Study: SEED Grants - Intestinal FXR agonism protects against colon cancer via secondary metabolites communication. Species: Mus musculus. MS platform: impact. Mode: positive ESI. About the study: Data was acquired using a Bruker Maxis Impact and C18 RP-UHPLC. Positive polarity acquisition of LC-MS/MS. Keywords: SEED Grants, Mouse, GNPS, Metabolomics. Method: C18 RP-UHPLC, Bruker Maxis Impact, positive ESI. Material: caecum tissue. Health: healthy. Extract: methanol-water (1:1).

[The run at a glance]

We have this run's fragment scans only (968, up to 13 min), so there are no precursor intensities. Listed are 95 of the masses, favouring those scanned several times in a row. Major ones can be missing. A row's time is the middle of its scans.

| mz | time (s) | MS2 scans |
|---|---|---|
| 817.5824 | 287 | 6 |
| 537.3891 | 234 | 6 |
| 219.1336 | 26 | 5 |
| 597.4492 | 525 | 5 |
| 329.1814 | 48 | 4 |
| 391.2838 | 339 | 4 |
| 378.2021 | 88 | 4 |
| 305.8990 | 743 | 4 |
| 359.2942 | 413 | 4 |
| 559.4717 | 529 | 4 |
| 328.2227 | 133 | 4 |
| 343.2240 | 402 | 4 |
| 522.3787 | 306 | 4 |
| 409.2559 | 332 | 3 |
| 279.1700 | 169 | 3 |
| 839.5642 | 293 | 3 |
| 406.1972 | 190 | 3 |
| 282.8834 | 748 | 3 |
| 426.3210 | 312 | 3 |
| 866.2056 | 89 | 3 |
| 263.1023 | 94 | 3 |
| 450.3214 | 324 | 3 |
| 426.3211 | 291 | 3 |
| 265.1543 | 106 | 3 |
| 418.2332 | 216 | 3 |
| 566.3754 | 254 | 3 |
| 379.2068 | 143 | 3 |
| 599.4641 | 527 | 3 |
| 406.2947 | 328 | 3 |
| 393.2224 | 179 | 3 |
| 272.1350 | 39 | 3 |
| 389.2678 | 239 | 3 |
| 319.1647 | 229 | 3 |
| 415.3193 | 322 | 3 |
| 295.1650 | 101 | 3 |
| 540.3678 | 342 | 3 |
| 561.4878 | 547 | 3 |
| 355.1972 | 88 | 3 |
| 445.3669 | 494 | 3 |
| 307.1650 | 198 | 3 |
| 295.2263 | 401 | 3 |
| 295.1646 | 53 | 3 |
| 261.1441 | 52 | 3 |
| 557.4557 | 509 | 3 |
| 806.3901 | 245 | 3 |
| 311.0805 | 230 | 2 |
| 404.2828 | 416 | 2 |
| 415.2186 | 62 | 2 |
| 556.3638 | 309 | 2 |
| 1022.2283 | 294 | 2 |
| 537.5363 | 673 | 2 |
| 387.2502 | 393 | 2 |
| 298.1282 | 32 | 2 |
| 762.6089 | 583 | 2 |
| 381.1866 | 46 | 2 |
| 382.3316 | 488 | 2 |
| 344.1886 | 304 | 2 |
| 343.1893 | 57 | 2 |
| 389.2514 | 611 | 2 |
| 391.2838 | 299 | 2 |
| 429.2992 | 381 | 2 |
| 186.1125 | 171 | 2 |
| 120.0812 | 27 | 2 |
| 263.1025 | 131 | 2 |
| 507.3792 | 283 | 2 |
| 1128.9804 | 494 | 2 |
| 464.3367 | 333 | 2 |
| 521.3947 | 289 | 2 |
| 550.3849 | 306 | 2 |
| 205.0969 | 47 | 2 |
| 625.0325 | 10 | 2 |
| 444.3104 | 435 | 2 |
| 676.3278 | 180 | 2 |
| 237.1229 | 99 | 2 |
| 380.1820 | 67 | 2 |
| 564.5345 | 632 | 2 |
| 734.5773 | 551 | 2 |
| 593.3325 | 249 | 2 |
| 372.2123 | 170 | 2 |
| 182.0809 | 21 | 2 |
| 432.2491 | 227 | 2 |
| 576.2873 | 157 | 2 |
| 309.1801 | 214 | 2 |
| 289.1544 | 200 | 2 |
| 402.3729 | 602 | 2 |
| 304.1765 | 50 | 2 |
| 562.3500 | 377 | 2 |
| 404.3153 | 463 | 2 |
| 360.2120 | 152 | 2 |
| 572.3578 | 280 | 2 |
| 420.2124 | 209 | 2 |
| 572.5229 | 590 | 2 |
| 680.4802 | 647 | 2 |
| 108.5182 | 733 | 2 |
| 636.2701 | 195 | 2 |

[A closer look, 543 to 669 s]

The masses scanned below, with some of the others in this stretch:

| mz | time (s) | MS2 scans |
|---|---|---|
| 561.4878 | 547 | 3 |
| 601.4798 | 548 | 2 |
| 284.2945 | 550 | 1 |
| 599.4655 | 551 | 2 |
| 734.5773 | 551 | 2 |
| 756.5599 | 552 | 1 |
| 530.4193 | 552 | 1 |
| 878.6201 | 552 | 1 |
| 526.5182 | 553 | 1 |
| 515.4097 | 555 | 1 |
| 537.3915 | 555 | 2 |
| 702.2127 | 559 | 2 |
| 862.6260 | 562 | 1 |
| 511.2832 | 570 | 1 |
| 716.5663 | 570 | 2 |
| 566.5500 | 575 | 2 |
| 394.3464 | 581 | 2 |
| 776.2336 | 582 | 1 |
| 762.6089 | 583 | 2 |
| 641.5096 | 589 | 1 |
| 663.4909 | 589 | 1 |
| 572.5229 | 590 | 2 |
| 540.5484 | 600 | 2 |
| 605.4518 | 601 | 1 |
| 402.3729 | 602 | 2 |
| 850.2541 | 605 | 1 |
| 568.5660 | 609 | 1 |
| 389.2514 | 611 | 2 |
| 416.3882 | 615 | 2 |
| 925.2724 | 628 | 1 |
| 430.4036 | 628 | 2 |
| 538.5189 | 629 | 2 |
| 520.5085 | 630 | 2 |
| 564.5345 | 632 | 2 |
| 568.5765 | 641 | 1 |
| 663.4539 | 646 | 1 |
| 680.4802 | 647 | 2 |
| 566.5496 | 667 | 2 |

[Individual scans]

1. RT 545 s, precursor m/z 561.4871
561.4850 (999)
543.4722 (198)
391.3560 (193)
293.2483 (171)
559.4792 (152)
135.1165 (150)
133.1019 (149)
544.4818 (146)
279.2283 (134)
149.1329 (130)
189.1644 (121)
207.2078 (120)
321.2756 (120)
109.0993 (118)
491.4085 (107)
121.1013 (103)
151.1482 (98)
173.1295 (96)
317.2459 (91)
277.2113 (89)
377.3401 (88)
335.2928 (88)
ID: Ion formula probably C36H65O4+.

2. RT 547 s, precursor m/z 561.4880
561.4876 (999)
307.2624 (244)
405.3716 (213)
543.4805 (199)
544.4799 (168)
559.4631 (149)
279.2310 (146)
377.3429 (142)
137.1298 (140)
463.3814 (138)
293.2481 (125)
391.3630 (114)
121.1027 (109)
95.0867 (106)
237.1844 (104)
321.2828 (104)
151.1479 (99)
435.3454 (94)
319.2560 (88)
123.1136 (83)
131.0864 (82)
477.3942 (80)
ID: Ion formula probably C36H65O4+.

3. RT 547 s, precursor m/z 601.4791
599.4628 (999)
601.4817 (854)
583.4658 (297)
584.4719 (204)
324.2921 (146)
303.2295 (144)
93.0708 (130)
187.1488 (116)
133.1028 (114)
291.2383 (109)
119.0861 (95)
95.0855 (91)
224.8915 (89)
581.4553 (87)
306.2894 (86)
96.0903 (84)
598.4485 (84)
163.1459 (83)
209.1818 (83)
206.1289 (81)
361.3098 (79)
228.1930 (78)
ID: Low-mass fragments fit 119.0861 C9H11+, 95.0855 C7H11+.

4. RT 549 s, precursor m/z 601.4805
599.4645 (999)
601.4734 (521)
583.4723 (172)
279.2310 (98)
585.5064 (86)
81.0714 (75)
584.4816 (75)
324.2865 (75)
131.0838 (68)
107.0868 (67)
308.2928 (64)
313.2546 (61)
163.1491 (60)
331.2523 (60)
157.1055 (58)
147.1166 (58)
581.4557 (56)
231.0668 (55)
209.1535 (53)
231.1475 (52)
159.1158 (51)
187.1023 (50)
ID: Precursor loses H2O to 583.4723. Low-mass fragments fit 147.1166 C11H15+.

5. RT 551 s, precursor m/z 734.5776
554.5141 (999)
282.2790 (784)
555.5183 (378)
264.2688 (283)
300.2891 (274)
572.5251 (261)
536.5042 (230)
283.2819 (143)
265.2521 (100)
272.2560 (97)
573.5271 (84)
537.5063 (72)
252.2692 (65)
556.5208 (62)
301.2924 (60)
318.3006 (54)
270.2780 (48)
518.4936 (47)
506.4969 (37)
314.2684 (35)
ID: Ion C40H80NO10+, likely [M+H]+ of C40H79NO10; structure open. Likely class: Sphingolipids.
Annotated peaks: 252.2692 C17H34N+; 264.2688 C18H34N+; 265.2521 C18H33O+; 270.2780 C17H36NO+; 282.2790 C18H36NO+; 300.2891 C18H38NO2+; 318.3006 C18H40NO3+; 536.5042 C34H66NO3+ (C6H14O7 lost); 554.5141 C34H68NO4+ (C6H12O6 lost); 572.5251 C34H70NO5+ (C6H10O5 lost)

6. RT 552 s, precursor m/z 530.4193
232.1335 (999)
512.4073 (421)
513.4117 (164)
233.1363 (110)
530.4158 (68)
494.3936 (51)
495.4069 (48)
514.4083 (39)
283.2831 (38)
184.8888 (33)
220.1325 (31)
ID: Ion formula probably C33H56NO4+.
Annotated peaks: 232.1335 C14H18NO2+; 530.4158 precursor

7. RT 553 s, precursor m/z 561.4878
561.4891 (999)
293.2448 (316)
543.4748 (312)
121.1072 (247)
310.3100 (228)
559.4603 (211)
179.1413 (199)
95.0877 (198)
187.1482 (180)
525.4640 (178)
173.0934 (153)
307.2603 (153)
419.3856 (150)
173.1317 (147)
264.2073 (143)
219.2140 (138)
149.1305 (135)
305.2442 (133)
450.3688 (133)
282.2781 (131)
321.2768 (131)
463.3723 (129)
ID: Ion formula probably C36H65O4+.

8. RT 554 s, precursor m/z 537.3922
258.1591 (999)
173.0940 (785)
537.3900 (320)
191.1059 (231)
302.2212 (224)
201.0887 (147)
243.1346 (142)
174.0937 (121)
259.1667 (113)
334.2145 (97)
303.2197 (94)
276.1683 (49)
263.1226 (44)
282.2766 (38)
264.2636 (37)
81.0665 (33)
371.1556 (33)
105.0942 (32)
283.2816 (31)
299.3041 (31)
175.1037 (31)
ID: The ion is C33H54NaO4+. This ion alone may not settle the call.
Annotated peaks: 173.0940 C10H14NaO+; 191.1059 C12H15O2+; 201.0887 C11H14NaO2+; 243.1346 C14H20NaO2+; 258.1591 C15H23NaO2+•; 259.1667 C15H24NaO2+; 537.3900 precursor

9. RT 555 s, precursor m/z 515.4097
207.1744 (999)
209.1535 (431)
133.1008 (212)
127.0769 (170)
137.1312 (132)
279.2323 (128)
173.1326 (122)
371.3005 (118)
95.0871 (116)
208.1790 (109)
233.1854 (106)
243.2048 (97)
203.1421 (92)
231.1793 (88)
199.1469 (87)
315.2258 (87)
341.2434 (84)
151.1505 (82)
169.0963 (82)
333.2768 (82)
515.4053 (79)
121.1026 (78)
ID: The ion is C33H55O4+.
Annotated peaks: 133.1008 C10H13+; 173.1326 C13H17+; 203.1421 C14H19O+; 207.1744 C14H23O+; 209.1535 C13H21O2+; 279.2323 C18H31O2+; 515.4053 precursor

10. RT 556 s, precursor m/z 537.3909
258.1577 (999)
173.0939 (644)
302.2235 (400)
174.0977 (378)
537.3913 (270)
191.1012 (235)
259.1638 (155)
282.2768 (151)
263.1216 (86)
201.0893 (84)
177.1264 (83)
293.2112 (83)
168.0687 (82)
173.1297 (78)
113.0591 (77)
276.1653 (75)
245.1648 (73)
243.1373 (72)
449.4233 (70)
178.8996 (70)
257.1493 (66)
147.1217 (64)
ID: The ion is C33H54NaO4+. This ion alone may not settle the call.

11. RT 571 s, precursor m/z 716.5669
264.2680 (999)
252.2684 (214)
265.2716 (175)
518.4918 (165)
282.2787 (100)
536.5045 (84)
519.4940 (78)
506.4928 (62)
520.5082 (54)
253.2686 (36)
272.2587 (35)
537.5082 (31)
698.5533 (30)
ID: Ion C40H78NO9+, likely [M+H]+ of C40H77NO9; structure open. Likely class: Sphingolipids.
Annotated peaks: 252.2684 C17H34N+; 264.2680 C18H34N+; 282.2787 C18H36NO+; 506.4928 C33H64NO2+; 518.4918 C34H64NO2+ (C6H14O7 lost); 520.5082 C34H66NO2+ (C6H12O7 lost); 536.5045 C34H66NO3+ (C6H12O6 lost)

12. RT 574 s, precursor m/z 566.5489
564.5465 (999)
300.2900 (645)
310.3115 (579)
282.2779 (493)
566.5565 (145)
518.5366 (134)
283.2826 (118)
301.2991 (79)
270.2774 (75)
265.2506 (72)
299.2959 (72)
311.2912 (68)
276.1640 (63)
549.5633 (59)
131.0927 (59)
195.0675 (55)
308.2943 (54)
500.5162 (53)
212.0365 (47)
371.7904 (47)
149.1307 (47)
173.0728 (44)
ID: Ion formula probably C36H72NO3+.

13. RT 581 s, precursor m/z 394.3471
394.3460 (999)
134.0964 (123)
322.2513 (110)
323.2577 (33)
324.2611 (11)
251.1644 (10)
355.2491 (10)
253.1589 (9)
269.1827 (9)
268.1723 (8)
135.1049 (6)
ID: The ion is C28H44N+. A better scan would help confirm this.

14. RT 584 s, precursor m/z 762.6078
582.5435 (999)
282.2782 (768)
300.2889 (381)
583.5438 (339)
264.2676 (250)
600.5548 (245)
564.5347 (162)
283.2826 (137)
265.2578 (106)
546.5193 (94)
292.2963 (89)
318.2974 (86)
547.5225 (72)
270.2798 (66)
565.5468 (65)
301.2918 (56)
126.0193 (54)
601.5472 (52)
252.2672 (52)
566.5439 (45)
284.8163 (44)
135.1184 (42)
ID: Ion C42H84NO10+, likely [M+H]+ of C42H83NO10; structure open. Likely class: Sphingolipids.
Annotated peaks: 126.0193 C5H4NO3+; 264.2676 C18H34N+; 270.2798 C17H36NO+; 282.2782 C18H36NO+; 300.2889 C18H38NO2+; 564.5347 C36H70NO3+ (C6H14O7 lost); 582.5435 C36H72NO4+ (C6H12O6 lost); 583.5438 C40H71O2+; 600.5548 C36H74NO5+ (C6H10O5 lost)

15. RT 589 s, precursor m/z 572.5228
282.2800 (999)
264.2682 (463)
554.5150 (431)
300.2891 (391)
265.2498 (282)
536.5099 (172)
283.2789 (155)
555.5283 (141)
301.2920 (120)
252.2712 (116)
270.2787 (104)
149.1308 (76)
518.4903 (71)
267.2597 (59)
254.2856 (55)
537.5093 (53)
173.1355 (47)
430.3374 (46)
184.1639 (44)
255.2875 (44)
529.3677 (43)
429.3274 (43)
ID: Ion C34H70NO5+, likely [M+H]+ of C34H69NO5; structure open.
Annotated peaks: 264.2682 C18H34N+; 270.2787 C17H36NO+; 282.2800 C18H36NO+; 300.2891 C18H38NO2+; 554.5150 C34H68NO4+ (H2O lost)

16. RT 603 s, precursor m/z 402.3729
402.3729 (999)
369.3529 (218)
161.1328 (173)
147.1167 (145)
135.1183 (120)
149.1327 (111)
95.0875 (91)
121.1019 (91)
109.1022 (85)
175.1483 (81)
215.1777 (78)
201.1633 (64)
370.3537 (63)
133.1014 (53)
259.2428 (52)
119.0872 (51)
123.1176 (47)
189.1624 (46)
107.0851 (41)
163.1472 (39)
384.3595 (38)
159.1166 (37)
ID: Ion C27H48NO+, likely [M+H]+ of C27H47NO; structure open. Likely class: Steroids and steroid derivatives.
Structure candidates for C27H47NO [M+H]+, most likely first: CC(C)CCCC(C)C1CCC2C3CC=C4CC(NO)CCC4(C)C3CCC12C (0.28); CNC(C)CCCC(C)C1CCC2C3CC=C4CC(O)CCC4(C)C3CCC12C (0.06); CC(C)CCCC(C)C1CCC2C3CC=C4CC(ON)CCC4(C)C3CCC12C (0.05); CC(C)CCCC(C)C1CCC2C3CC(=NO)C4CCCCC4(C)C3CCC12C (0.04); other (0.57)
Annotated peaks: 107.0851 C8H11+; 109.1022 C8H13+; 121.1019 C9H13+; 123.1176 C9H15+; 133.1014 C10H13+; 147.1167 C11H15+; 149.1327 C11H17+; 159.1166 C12H15+; 161.1328 C12H17+; 163.1472 C12H19+; 175.1483 C13H19+; 201.1633 C15H21+; 259.2428 C19H31+ (C8H17NO lost); 402.3729 precursor

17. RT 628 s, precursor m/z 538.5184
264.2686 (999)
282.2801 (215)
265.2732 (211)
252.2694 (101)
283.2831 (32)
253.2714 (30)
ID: Lipid: Cer 18:1;O2/16:0 (C34H67NO3, [M+H]+). Double-bond positions are not determined.
Annotated peaks: 252.2694 C17H34N+; 264.2686 C18H34N+; 282.2801 C18H36NO+

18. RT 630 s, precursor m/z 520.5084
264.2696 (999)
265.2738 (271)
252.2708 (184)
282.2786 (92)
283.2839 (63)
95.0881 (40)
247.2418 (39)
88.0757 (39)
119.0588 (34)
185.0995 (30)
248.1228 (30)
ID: ceramide; Cer 18:1;O2/16:0; C34H67NO3; [M+H-H2O]+.
Annotated peaks: 264.2696 C18H34N+; 282.2786 C18H36NO+

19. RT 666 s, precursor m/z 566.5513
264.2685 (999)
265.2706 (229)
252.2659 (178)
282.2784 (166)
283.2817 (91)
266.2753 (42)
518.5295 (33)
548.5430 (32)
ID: [M+H]+ of Cer 18:1;O2/18:0, C36H71NO3 (rule-based lipid annotation).
Annotated peaks: 264.2685 C18H34N+; 282.2784 C18H36NO+

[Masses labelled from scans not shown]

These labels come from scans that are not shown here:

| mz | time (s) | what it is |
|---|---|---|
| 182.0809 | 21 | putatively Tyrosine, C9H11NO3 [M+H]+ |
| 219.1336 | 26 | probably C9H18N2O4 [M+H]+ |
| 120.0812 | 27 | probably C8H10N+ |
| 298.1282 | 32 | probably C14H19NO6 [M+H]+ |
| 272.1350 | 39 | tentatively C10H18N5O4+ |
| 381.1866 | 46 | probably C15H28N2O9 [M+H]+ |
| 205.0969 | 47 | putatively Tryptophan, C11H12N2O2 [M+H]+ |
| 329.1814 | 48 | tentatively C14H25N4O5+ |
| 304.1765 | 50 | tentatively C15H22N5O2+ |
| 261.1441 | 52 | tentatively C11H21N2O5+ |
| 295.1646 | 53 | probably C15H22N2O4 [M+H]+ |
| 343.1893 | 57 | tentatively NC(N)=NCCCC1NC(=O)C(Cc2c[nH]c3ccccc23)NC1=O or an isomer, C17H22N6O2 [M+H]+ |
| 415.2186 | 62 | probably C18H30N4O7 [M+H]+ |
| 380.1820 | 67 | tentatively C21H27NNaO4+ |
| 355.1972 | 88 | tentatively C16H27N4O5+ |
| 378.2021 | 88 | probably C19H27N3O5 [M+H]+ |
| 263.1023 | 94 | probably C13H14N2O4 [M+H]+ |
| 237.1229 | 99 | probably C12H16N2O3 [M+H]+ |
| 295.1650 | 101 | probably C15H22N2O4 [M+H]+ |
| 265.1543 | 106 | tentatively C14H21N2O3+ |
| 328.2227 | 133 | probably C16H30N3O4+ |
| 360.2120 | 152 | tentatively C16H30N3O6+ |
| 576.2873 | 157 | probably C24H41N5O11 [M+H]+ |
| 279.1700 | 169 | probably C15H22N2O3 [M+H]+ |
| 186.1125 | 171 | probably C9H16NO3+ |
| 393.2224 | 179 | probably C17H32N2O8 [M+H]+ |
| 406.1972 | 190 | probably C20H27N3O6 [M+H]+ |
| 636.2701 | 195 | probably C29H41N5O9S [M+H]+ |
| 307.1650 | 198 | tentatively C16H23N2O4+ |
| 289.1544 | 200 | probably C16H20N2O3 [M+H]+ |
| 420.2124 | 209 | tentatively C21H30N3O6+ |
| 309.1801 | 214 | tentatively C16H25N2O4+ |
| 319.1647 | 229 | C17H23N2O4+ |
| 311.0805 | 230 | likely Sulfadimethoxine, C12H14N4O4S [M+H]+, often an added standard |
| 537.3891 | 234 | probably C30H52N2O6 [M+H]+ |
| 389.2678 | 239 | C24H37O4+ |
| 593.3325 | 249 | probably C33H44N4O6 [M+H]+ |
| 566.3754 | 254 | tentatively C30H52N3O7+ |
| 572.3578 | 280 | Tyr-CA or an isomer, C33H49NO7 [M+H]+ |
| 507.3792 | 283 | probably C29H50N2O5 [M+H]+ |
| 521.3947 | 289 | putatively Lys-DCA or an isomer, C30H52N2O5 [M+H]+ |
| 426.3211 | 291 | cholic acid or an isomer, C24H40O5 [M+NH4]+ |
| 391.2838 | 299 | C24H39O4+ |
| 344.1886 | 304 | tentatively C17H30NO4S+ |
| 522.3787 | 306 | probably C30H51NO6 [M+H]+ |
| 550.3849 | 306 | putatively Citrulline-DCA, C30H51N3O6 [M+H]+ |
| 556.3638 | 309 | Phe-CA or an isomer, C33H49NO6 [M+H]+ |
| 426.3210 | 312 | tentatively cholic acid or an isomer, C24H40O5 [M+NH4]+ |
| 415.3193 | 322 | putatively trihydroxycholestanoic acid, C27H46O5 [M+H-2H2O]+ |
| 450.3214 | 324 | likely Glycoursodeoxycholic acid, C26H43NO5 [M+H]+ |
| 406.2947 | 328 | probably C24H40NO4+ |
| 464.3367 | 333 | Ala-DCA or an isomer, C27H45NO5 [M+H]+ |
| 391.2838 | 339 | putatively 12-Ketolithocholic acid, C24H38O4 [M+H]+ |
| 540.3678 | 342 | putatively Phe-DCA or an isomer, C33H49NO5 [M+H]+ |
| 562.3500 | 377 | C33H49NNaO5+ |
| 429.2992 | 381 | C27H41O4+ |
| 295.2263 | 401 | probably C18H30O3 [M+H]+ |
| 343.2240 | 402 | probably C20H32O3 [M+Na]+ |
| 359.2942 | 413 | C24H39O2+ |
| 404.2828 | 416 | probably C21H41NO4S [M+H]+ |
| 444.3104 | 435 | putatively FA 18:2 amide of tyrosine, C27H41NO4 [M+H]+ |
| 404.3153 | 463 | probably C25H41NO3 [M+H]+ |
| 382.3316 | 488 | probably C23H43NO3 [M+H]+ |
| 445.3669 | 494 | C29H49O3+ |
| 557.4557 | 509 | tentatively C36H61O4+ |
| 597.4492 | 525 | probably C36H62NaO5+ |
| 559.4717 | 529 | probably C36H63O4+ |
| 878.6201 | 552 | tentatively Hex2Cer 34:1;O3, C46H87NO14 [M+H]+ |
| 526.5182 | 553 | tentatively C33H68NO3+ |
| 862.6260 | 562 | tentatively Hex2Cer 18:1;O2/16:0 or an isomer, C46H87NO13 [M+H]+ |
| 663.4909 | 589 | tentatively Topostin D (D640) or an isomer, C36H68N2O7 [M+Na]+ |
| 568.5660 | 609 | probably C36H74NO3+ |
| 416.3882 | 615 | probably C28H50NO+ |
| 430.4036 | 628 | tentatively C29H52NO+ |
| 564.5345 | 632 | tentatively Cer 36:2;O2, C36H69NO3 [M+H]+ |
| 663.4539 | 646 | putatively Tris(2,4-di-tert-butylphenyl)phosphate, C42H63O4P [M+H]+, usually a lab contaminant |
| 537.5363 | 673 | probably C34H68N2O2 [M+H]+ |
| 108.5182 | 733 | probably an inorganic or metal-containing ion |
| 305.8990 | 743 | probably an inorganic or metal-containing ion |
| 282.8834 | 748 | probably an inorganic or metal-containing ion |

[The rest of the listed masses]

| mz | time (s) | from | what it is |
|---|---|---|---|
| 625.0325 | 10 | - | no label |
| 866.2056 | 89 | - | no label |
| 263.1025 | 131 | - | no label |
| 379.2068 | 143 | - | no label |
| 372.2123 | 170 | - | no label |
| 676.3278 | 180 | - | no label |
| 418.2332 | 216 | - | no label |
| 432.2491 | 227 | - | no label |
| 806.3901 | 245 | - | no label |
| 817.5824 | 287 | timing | probably [2M+H]+ of the molecule that gives 426.3211 (cholic acid or an isomer) |
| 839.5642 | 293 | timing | probably [2M+Na]+ of the molecule that gives 426.3211 (cholic acid or an isomer) |
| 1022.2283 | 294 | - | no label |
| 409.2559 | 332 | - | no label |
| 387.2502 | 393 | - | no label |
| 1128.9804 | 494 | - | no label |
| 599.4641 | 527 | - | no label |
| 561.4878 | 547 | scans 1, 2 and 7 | tentatively C36H65O4+ |
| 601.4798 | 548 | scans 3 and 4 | no label |
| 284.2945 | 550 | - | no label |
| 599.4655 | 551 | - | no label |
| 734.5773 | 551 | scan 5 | probably C40H79NO10 [M+H]+ |
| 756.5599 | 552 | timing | probably [M+Na]+ of the molecule that gives 734.5773 (C40H79NO10) |
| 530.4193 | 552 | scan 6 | tentatively C33H56NO4+ |
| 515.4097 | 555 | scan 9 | C33H55O4+ |
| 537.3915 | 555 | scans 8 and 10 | probably C33H54NaO4+ |
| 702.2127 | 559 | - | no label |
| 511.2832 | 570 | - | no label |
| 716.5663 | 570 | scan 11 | probably C40H77NO9 [M+H]+ |
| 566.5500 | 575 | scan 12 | tentatively C36H72NO3+ |
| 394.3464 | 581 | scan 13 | probably C28H44N+ |
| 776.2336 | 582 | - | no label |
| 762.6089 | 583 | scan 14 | probably C42H83NO10 [M+H]+ |
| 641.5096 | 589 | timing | probably [M+H]+ of the molecule that gives 663.4909 (tentatively Topostin D (D640) or an isomer) |
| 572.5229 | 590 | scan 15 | probably C34H69NO5 [M+H]+ |
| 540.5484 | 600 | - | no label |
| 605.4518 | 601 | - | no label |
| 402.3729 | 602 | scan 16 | probably C27H47NO [M+H]+ |
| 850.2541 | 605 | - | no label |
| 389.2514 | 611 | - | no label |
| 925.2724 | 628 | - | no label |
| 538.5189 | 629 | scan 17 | Cer 18:1;O2/16:0, C34H67NO3 [M+H]+ |
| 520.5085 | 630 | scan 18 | Cer 18:1;O2/16:0, C34H67NO3 [M+H-H2O]+ |
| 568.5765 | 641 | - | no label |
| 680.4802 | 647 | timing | probably [M+NH4]+ of the molecule that gives 663.4539 (putatively Tris(2,4-di-tert-butylphenyl)phosphate), usually a lab contaminant |
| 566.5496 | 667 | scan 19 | Cer 18:1;O2/18:0, C36H71NO3 [M+H]+ |

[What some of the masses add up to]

- At 291 s, 3 masses probably come from one molecule, cholic acid or an isomer (C24H40O5): 426.3211 [M+NH4]+, 817.5824 [2M+H]+ and 839.5642 [2M+Na]+.
- At 551 s, 2 masses probably come from one molecule, C40H79NO10: 734.5773 [M+H]+ and 756.5599 [M+Na]+.
- At 589 s, 2 masses probably come from one molecule, tentatively Topostin D (D640) or an isomer (C36H68N2O7): 663.4909 [M+Na]+ and 641.5096 [M+H]+.
- At 646 s, 2 masses probably come from one molecule, putatively Tris(2,4-di-tert-butylphenyl)phosphate (C42H63O4P), usually a lab contaminant: 663.4539 [M+H]+ and 680.4802 [M+NH4]+.